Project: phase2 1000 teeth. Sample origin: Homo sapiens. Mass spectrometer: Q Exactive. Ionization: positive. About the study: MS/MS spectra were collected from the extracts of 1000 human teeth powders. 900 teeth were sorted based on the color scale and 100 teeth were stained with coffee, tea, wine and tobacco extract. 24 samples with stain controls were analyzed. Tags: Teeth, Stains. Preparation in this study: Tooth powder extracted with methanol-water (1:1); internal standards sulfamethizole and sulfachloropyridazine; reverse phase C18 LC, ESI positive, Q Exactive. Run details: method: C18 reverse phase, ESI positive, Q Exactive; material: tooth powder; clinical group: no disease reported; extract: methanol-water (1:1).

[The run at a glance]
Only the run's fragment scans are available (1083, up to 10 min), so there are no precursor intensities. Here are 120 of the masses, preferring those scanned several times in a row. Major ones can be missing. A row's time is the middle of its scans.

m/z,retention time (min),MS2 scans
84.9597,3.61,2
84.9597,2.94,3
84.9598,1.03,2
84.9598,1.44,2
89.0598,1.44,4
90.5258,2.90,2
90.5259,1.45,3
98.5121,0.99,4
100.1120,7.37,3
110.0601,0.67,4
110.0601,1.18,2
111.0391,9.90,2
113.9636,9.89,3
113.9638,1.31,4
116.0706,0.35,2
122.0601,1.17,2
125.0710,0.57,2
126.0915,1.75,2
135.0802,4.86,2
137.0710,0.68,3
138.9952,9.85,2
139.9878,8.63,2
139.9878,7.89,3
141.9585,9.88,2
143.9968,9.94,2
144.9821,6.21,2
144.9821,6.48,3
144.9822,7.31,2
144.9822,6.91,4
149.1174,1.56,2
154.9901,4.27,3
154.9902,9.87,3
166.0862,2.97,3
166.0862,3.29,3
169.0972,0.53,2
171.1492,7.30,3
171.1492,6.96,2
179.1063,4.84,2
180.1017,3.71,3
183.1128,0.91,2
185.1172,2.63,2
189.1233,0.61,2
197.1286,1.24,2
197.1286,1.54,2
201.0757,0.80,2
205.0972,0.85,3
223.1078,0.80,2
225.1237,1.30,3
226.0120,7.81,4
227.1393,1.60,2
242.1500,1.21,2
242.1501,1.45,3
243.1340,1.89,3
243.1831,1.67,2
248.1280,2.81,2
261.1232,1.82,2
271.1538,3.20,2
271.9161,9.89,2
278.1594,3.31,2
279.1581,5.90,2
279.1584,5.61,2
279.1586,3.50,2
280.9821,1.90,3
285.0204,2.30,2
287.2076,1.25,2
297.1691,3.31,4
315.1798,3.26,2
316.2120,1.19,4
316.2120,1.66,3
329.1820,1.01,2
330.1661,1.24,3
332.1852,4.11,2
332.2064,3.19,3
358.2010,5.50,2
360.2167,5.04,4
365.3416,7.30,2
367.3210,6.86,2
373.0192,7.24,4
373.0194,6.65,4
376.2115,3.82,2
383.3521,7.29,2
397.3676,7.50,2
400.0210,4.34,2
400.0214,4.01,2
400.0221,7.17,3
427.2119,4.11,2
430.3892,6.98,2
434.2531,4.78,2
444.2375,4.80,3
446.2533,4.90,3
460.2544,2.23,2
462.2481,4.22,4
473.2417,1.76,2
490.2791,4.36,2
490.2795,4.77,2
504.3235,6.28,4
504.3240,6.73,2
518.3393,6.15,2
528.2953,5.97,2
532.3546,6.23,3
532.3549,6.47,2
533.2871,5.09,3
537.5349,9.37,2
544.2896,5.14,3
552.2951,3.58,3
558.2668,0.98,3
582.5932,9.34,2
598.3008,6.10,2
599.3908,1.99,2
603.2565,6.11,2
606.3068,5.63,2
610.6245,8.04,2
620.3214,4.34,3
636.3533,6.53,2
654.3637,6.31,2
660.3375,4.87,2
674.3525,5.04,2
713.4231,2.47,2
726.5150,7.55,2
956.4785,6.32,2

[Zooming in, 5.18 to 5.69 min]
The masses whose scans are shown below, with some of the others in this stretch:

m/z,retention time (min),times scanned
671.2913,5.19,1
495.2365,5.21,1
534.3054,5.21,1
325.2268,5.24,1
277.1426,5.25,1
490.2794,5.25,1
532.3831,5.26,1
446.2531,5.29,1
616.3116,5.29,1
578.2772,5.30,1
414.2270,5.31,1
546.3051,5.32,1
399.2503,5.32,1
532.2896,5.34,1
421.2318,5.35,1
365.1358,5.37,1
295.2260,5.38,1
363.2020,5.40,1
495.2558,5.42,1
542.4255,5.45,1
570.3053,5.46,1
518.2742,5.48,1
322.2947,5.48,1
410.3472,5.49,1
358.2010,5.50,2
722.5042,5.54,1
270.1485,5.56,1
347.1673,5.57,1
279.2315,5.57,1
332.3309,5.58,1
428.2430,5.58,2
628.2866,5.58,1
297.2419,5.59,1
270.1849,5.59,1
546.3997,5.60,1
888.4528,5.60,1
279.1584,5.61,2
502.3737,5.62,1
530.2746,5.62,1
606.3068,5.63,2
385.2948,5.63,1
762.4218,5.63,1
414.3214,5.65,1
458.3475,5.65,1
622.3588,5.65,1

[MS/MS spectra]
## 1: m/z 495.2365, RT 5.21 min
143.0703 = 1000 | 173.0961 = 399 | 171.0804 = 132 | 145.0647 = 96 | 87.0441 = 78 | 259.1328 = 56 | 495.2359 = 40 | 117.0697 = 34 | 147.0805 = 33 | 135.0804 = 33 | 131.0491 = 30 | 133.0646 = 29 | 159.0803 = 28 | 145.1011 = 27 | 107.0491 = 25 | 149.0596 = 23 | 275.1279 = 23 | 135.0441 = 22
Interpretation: The ion is C29H35O7+. Likely class: Benzene and substituted derivatives.
Peak assignments:
  m/z 87.0441 C4H7O2+
  m/z 143.0703 C7H11O3+
  m/z 145.0647 C10H9O+
  m/z 171.0804 C12H11O+
  m/z 173.0961 C12H13O+
  m/z 259.1328 C16H19O3+
  m/z 495.2359 precursor

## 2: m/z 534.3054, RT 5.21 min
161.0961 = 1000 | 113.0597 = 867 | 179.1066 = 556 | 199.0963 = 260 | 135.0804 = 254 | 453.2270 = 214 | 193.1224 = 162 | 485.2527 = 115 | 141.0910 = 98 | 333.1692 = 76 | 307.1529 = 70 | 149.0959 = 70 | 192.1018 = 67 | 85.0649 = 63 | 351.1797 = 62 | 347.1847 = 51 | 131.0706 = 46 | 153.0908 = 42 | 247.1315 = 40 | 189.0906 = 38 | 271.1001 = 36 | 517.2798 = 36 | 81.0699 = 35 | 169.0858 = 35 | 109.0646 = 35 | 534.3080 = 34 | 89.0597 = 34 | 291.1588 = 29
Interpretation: Likely formula C29H40O8 ([M+NH4]+, ion C29H44NO8+).
Peak assignments:
  m/z 85.0649 C5H9O+
  m/z 113.0597 C6H9O2+
  m/z 131.0706 C6H11O3+
  m/z 135.0804 C9H11O+
  m/z 141.0910 C8H13O2+
  m/z 149.0959 C10H13O+
  m/z 153.0908 C9H13O2+
  m/z 161.0961 C11H13O+
  m/z 179.1066 C11H15O2+
  m/z 192.1018 C11H14NO2+
  m/z 193.1224 C12H17O2+
  m/z 199.0963 C10H15O4+
  m/z 307.1529 C17H23O5+
  m/z 333.1692 C19H25O5+
  m/z 347.1847 C20H27O5+
  m/z 351.1797 C19H27O6+
  m/z 453.2270 C27H33O6+
  m/z 485.2527 C28H37O7+
  m/z 534.3080 precursor

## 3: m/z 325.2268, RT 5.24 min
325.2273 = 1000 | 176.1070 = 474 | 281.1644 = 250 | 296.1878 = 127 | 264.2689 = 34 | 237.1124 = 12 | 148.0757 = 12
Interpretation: The ion is C21H29N2O+. Likely class: Benzene and substituted derivatives.
Peak assignments:
  m/z 176.1070 C11H14NO+
  m/z 281.1644 C18H21N2O+ loss of C3H8
  m/z 296.1878 C19H24N2O+•
  m/z 325.2273 precursor

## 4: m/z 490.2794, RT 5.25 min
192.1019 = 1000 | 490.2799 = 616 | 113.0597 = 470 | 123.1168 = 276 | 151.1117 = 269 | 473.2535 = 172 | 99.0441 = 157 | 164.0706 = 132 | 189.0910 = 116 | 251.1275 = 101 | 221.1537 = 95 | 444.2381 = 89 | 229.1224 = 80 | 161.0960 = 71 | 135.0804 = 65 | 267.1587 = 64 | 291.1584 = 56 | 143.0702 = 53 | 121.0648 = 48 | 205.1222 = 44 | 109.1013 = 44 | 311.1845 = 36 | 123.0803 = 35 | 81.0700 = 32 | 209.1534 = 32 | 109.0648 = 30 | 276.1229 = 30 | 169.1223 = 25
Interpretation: Tentative composition C27H40NO7+.
Peak assignments:
  m/z 99.0441 C5H7O2+
  m/z 109.1013 C8H13+
  m/z 113.0597 C6H9O2+
  m/z 121.0648 C8H9O+
  m/z 123.1168 C9H15+
  m/z 135.0804 C9H11O+
  m/z 143.0702 C7H11O3+
  m/z 151.1117 C10H15O+
  m/z 161.0960 C11H13O+
  m/z 164.0706 C9H10NO2+
  m/z 189.0910 C12H13O2+
  m/z 192.1019 C11H14NO2+
  m/z 205.1222 C13H17O2+
  m/z 221.1537 C14H21O2+
  m/z 229.1224 C15H17O2+
  m/z 251.1275 C14H19O4+
  m/z 267.1587 C15H23O4+
  m/z 291.1584 C17H23O4+
  m/z 444.2381 C25H34NO6+ loss of C2H6O
  m/z 473.2535 C27H37O7+ loss of NH3
  m/z 490.2799 precursor

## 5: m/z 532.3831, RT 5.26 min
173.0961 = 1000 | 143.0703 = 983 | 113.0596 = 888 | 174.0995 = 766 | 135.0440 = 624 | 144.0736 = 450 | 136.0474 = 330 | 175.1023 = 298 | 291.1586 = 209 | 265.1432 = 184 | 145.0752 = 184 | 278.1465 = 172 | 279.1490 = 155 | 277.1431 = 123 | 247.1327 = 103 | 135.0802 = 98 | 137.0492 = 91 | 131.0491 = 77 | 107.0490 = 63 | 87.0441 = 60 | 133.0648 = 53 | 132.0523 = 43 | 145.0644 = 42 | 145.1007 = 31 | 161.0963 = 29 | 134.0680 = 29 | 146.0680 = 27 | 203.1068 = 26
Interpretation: Likely formula C28H50O8 ([M+NH4]+, ion C28H54NO8+). Likely class: Benzene and substituted derivatives.
Peak assignments:
  m/z 87.0441 C4H7O2+
  m/z 107.0490 C7H7O+
  m/z 113.0596 C6H9O2+
  m/z 131.0491 C9H7O+
  m/z 133.0648 C9H9O+
  m/z 135.0440 C8H7O2+
  m/z 135.0802 C9H11O+
  m/z 143.0703 C7H11O3+
  m/z 145.0644 C10H9O+
  m/z 173.0961 C12H13O+
  m/z 247.1327 C15H19O3+
  m/z 265.1432 C15H21O4+
  m/z 277.1431 C16H21O4+
  m/z 291.1586 C17H23O4+
Chance of each structure for C28H50O8 [M+NH4]+:
  CC(C)(C)CC(C)(C)c1ccc(OCCOCCOCCOCCOCCOCCOCCO)cc1, p=0.44
  CCCCCCCCc1ccccc1OCCOCCOCCOCCOCCOCCOCCO, p=0.05
  not listed, p=0.51

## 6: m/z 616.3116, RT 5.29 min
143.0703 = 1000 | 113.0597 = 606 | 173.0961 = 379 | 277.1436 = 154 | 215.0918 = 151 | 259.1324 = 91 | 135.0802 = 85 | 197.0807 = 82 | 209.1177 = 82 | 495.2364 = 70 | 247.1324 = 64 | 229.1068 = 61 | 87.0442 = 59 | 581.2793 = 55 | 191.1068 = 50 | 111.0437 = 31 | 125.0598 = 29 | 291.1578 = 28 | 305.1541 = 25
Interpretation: Likely formula C33H42O10 ([M+NH4]+, ion C33H46NO10+). Likely class: Benzene and substituted derivatives.
Peak assignments:
  m/z 87.0442 C4H7O2+
  m/z 113.0597 C6H9O2+
  m/z 135.0802 C9H11O+
  m/z 143.0703 C7H11O3+
  m/z 173.0961 C12H13O+
  m/z 191.1068 C12H15O2+
  m/z 197.0807 C10H13O4+
  m/z 209.1177 C12H17O3+
  m/z 215.0918 C10H15O5+
  m/z 229.1068 C11H17O5+
  m/z 247.1324 C15H19O3+
  m/z 259.1324 C16H19O3+
  m/z 277.1436 C16H21O4+
  m/z 495.2364 C29H35O7+

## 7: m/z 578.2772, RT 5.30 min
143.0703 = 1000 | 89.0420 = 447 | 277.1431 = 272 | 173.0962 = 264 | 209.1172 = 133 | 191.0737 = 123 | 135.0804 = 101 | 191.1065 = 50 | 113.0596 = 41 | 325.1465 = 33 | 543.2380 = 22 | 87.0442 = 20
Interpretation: Likely formula C30H40O8S ([M+NH4]+, ion C30H44NO8S+).
Peak assignments:
  m/z 89.0420 C4H9S+
  m/z 113.0596 C6H9O2+
  m/z 135.0804 C9H11O+
  m/z 143.0703 C7H11O3+
  m/z 173.0962 C12H13O+
  m/z 191.0737 C8H15O3S+
  m/z 191.1065 C12H15O2+
  m/z 209.1172 C12H17O3+
  m/z 277.1431 C16H21O4+
Chance of each structure for C30H40O8S [M+NH4]+:
  C=C(C)C(=O)OCC(O)COc1ccc(C(C)(C)c2ccc(OCC(O)COC(=O)C(C)(C)SC)cc2)cc1 (in silico), p=0.12
  not listed, p=0.88

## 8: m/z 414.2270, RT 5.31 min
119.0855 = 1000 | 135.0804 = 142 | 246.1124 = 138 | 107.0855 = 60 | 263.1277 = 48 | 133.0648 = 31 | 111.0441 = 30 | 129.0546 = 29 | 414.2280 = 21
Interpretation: The ion is C24H32NO5+.
Peak assignments:
  m/z 107.0855 C8H11+
  m/z 119.0855 C9H11+
  m/z 135.0804 C9H11O+
  m/z 246.1124 C14H16NO3+
  m/z 263.1277 C15H19O4+
  m/z 414.2280 precursor

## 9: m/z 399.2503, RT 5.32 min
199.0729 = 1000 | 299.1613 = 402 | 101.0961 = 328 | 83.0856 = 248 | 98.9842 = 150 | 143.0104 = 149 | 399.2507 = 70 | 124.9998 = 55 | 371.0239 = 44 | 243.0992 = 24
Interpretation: Tri(butoxyethyl)phosphate, C18H39O7P, [M+H]+, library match (level 2). SMILES CCCCOCCOP(=O)(OCCOCCCC)OCCOCCCC.
Peak assignments:
  m/z 83.0856 C6H11+
  m/z 98.9842 H4O4P+
  m/z 101.0961 C6H13O+ (piece *CCOCCCC)
  m/z 124.9998 C2H6O4P+
  m/z 143.0104 C2H8O5P+
  m/z 199.0729 C6H16O5P+
  m/z 243.0992 C8H20O6P+
  m/z 299.1613 C12H28O6P+ (piece *OP(=O)(OCCOCCCC)OCCOCCCC)
  m/z 399.2507 precursor

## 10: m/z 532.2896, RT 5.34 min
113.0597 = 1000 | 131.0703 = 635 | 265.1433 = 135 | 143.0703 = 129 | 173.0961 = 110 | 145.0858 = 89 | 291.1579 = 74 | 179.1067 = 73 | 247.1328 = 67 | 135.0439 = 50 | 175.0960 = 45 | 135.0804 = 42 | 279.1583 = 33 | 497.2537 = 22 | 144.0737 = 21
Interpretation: Likely formula C29H38O8 ([M+NH4]+, ion C29H42NO8+). Likely class: Benzene and substituted derivatives.
Peak assignments:
  m/z 113.0597 C6H9O2+
  m/z 131.0703 C6H11O3+
  m/z 135.0439 C8H7O2+
  m/z 135.0804 C9H11O+
  m/z 143.0703 C7H11O3+
  m/z 145.0858 C7H13O3+
  m/z 173.0961 C12H13O+
  m/z 175.0960 C8H15O4+
  m/z 179.1067 C11H15O2+
  m/z 247.1328 C15H19O3+
  m/z 265.1433 C15H21O4+
  m/z 291.1579 C17H23O4+

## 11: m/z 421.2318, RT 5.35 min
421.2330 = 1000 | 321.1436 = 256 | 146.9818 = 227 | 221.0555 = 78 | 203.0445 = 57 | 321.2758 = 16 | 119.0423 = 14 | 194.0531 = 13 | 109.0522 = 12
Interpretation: Elutes with scan 9, and together they fit one molecule, C18H39O7P, as [M+H]+ there and [M+Na]+ here. That would make the ion C18H39NaO7P+.
Peak assignments:
  m/z 146.9818 C2H5NaO4P+
  m/z 203.0445 C6H13NaO4P+
  m/z 221.0555 C6H15NaO5P+
  m/z 321.1436 C12H27NaO6P+
  m/z 421.2330 precursor
Chance of each structure for C18H39O7P [M+Na]+:
  Tri(butoxyethyl)phosphate, CCCCOCCOP(=O)(OCCOCCCC)OCCOCCCC, p=0.17
  not listed, p=0.83

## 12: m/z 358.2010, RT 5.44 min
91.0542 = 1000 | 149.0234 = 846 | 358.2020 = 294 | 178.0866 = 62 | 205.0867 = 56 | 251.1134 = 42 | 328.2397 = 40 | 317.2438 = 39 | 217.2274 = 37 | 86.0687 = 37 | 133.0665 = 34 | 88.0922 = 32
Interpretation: Likely formula C21H24O4 ([M+NH4]+, ion C21H28NO4+). Likely class: Benzene and substituted derivatives.
Peak assignments:
  m/z 91.0542 C7H7+
  m/z 149.0234 C8H5O3+
  m/z 178.0866 C10H12NO2+
  m/z 205.0867 C12H13O3+
  m/z 358.2020 precursor
Chance of each structure for C21H24O4 [M+NH4]+:
  1-O-butyl 2-O-(1-phenylpropyl) benzene-1,2-dicarboxylate, CCCCOC(=O)c1ccccc1C(=O)OC(CC)c1ccccc1, p=0.11
  1-O-butyl 2-O-(3-phenylpropyl) benzene-1,2-dicarboxylate, CCCCOC(=O)c1ccccc1C(=O)OCCCc1ccccc1, p=0.06
  1-O-butyl 3-O-(3-phenylpropyl) benzene-1,3-dicarboxylate, CCCCOC(=O)c1cccc(C(=O)OCCCc2ccccc2)c1, p=0.03
  not listed, p=0.80

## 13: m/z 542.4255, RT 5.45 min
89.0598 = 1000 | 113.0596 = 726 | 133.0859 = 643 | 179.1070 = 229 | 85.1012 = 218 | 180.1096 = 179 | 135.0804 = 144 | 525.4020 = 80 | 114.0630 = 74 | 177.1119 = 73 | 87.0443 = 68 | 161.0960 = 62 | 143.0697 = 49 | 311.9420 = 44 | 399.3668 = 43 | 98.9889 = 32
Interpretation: Tentative composition C27H60NO9+.
Peak assignments:
  m/z 85.1012 C6H13+
  m/z 87.0443 C4H7O2+
  m/z 89.0598 C4H9O2+
  m/z 113.0596 C6H9O2+
  m/z 133.0859 C6H13O3+
  m/z 135.0804 C9H11O+
  m/z 143.0697 C7H11O3+
  m/z 161.0960 C11H13O+
  m/z 177.1119 C8H17O4+
  m/z 179.1070 C11H15O2+
  m/z 525.4020 C27H57O9+ loss of NH3
Chance of each structure for C27H56O9 [M+NH4]+:
  CCCCCCCCCCCOCCOCCOCCOCCOCCOCCOCCOCCO, p=0.14
  not listed, p=0.86

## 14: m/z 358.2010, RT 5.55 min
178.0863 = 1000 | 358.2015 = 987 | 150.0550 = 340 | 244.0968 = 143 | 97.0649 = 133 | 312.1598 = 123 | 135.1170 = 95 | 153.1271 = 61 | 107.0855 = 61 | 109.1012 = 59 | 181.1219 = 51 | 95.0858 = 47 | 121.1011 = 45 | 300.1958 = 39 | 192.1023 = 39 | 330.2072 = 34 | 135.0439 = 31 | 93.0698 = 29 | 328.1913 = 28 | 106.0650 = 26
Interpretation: The ion is C21H28NO4+.
Peak assignments:
  m/z 95.0858 C7H11+
  m/z 97.0649 C6H9O+
  m/z 107.0855 C8H11+
  m/z 109.1012 C8H13+
  m/z 121.1011 C9H13+
  m/z 135.1170 C10H15+
  m/z 150.0550 C8H8NO2+
  m/z 153.1271 C10H17O+
  m/z 178.0863 C10H12NO2+
  m/z 181.1219 C11H17O2+
  m/z 244.0968 C14H14NO3+
  m/z 312.1598 C19H22NO3+ loss of C2H6O
  m/z 358.2015 precursor

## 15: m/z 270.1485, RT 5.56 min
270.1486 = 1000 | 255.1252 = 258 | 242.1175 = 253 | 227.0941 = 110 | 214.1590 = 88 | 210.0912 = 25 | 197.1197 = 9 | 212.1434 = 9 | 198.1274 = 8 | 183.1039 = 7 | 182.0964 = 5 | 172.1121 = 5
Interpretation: Likely formula C17H19NO2 ([M+H]+, ion C17H20NO2+).
Peak assignments:
  m/z 210.0912 C14H12NO+ loss of C3H8O
  m/z 214.1590 C15H20N+ loss of C2O2
  m/z 227.0941 C14H13NO2+•
  m/z 242.1175 C15H16NO2+ loss of C2H4
  m/z 255.1252 C16H17NO2+•
  m/z 270.1486 precursor
Chance of each structure:
  ethyl 3-[4-(dimethylamino)phenyl]benzoate, CCOC(=O)c1cccc(-c2ccc(N(C)C)cc2)c1 as [M+H]+, p=0.21
  ethyl 4-[4-(dimethylamino)phenyl]benzoate, CCOC(=O)c1ccc(-c2ccc(N(C)C)cc2)cc1 as [M+H]+, p=0.06
  (4-ethoxycarbonylphenyl)-dimethyl-phenylazanium, CCOC(=O)c1ccc([N+](C)(C)c2ccccc2)cc1 as [M]+, p=0.04
  not listed, p=0.69

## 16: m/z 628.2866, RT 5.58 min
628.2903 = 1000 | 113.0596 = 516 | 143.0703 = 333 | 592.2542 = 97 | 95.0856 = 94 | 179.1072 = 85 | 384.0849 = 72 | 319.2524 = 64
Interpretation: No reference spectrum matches. Formula: undetermined. Small ions: 143.0703 C7H11O3+, 95.0856 C7H11+.

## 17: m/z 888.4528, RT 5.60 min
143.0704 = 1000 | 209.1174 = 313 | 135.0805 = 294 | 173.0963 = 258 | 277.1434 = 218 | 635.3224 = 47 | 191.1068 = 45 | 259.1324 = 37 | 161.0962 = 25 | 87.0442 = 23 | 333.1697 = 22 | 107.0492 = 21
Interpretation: Likely formula C50H62O13 ([M+NH4]+, ion C50H66NO13+). Likely class: Benzene and substituted derivatives.
Peak assignments:
  m/z 135.0805 C9H11O+
  m/z 143.0704 C7H11O3+
  m/z 173.0963 C12H13O+
  m/z 191.1068 C12H15O2+
  m/z 209.1174 C12H17O3+
  m/z 277.1434 C16H21O4+
  m/z 635.3224 C37H47O9+
Chance of each structure for C50H62O13 [M+NH4]+:
  C=C(C)C(=O)OCC(O)COc1ccc(C(C)(C)c2ccc(OCC(O)COCC(O)COc3ccc(C(C)(C)c4ccc(OCC(O)COC(=O)C(=C)C)cc4)cc3)cc2)cc1 (in silico), p=0.16
  CC=CC(=O)OCC(O)COc1ccc(C(C)(C)c2ccc(OCC(O)COCC(O)COc3ccc(C(C)(C)c4ccc(OCC(O)COC(=O)C=CC)cc4)cc3)cc2)cc1 (in silico), p=0.05
  not listed, p=0.79

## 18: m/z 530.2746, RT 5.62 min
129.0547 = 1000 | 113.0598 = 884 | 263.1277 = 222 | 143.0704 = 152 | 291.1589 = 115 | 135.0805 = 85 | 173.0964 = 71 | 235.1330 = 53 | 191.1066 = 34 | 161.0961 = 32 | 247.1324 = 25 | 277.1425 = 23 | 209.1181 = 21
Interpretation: Likely formula C29H36O8 ([M+NH4]+, ion C29H40NO8+).
Peak assignments:
  m/z 113.0598 C6H9O2+
  m/z 129.0547 C6H9O3+
  m/z 135.0805 C9H11O+
  m/z 143.0704 C7H11O3+
  m/z 173.0964 C12H13O+
  m/z 235.1330 C14H19O3+
  m/z 263.1277 C15H19O4+
  m/z 291.1589 C17H23O4+

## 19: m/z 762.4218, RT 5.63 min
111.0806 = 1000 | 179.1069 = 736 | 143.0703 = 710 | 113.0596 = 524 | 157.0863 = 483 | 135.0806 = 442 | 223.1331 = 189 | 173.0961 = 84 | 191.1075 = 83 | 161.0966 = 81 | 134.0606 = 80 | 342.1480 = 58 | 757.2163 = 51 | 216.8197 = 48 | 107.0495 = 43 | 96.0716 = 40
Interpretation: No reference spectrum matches. Formula: undetermined. Small ions: 157.0863 C8H13O3+, 143.0703 C7H11O3+, 135.0806 C9H11O+, 111.0806 C7H11O+.

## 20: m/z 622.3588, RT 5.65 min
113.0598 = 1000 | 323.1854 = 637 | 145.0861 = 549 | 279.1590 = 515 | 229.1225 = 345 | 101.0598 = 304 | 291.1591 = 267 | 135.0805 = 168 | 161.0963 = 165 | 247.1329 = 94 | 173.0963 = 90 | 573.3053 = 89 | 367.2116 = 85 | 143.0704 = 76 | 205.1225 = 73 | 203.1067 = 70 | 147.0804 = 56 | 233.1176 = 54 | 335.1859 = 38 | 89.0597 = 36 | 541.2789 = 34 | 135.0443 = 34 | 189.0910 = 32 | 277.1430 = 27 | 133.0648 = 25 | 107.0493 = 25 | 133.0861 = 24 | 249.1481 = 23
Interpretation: Likely formula C33H48O10 ([M+NH4]+, ion C33H52NO10+).
Peak assignments:
  m/z 101.0598 C5H9O2+
  m/z 113.0598 C6H9O2+
  m/z 135.0805 C9H11O+
  m/z 143.0704 C7H11O3+
  m/z 145.0861 C7H13O3+
  m/z 147.0804 C10H11O+
  m/z 161.0963 C11H13O+
  m/z 173.0963 C12H13O+
  m/z 203.1067 C13H15O2+
  m/z 205.1225 C13H17O2+
  m/z 229.1225 C15H17O2+
  m/z 233.1176 C14H17O3+
  m/z 247.1329 C15H19O3+
  m/z 279.1590 C16H23O4+
  m/z 291.1591 C17H23O4+
  m/z 323.1854 C18H27O5+
  m/z 367.2116 C20H31O6+
  m/z 573.3053 C32H45O9+

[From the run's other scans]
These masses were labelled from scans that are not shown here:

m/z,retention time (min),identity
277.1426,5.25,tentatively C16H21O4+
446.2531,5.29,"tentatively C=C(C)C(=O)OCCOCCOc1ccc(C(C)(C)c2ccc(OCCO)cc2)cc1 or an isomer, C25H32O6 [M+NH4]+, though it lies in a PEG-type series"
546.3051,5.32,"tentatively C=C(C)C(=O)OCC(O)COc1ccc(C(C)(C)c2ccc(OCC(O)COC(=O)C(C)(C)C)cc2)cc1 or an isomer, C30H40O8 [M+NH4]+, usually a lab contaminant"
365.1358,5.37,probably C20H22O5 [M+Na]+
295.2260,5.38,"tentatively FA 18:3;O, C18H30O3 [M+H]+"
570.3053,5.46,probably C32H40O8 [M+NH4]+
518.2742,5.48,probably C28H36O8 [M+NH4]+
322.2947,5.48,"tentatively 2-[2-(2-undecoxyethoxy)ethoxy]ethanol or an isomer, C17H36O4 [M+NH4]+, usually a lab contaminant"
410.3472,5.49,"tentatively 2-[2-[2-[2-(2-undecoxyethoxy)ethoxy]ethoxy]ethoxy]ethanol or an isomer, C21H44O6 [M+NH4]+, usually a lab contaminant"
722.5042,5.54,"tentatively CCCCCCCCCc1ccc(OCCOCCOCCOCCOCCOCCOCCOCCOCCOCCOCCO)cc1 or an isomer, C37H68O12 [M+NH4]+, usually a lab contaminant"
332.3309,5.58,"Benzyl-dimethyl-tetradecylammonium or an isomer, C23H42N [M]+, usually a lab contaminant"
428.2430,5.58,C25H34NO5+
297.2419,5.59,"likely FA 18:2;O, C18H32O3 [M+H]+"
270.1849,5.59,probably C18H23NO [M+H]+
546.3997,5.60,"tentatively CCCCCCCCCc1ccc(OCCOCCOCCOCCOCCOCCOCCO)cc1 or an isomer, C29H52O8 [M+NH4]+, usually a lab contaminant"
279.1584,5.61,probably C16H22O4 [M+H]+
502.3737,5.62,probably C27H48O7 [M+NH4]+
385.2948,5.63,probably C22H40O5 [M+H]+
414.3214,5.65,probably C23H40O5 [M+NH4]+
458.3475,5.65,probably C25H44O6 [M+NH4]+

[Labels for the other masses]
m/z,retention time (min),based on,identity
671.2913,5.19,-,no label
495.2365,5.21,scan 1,C29H35O7+
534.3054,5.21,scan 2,"probably C29H40O8 [M+NH4]+, in a PEG-type series, so probably a contaminant"
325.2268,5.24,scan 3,C21H29N2O+
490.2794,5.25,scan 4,"tentatively C27H40NO7+, in a PEG-type series, so probably a contaminant"
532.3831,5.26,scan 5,probably C28H50O8 [M+NH4]+
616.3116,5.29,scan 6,probably C33H42O10 [M+NH4]+
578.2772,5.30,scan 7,probably C30H40O8S [M+NH4]+
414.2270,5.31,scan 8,C24H32NO5+
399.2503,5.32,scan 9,"putatively Tri(butoxyethyl)phosphate, C18H39O7P [M+H]+, usually a lab contaminant"
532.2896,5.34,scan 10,probably C29H38O8 [M+NH4]+
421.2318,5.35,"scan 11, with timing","probably [M+Na]+ of the molecule that gives 399.2503 (putatively Tri(butoxyethyl)phosphate), usually a lab contaminant"
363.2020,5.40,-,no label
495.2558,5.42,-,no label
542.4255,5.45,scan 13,tentatively C27H60NO9+
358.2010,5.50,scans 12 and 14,probably C21H24O4 [M+NH4]+
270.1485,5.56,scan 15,probably C17H19NO2 [M+H]+
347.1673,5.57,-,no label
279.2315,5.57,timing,probably [M+H-H2O]+ of the molecule that gives 297.2419 (likely FA 18:2;O)
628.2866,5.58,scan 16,no label
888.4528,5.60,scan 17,probably C50H62O13 [M+NH4]+
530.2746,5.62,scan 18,probably C29H36O8 [M+NH4]+
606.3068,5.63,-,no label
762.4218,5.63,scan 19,no label
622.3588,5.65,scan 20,probably C33H48O10 [M+NH4]+

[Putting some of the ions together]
- At 5.32 min, 2 masses probably come from one molecule, putatively Tri(butoxyethyl)phosphate (C18H39O7P), usually a lab contaminant: 399.2503 [M+H]+ and 421.2318 [M+Na]+.
- At 5.59 min, 2 masses probably come from one molecule, likely FA 18:2;O (C18H32O3): 297.2419 [M+H]+ and 279.2315 [M+H-H2O]+.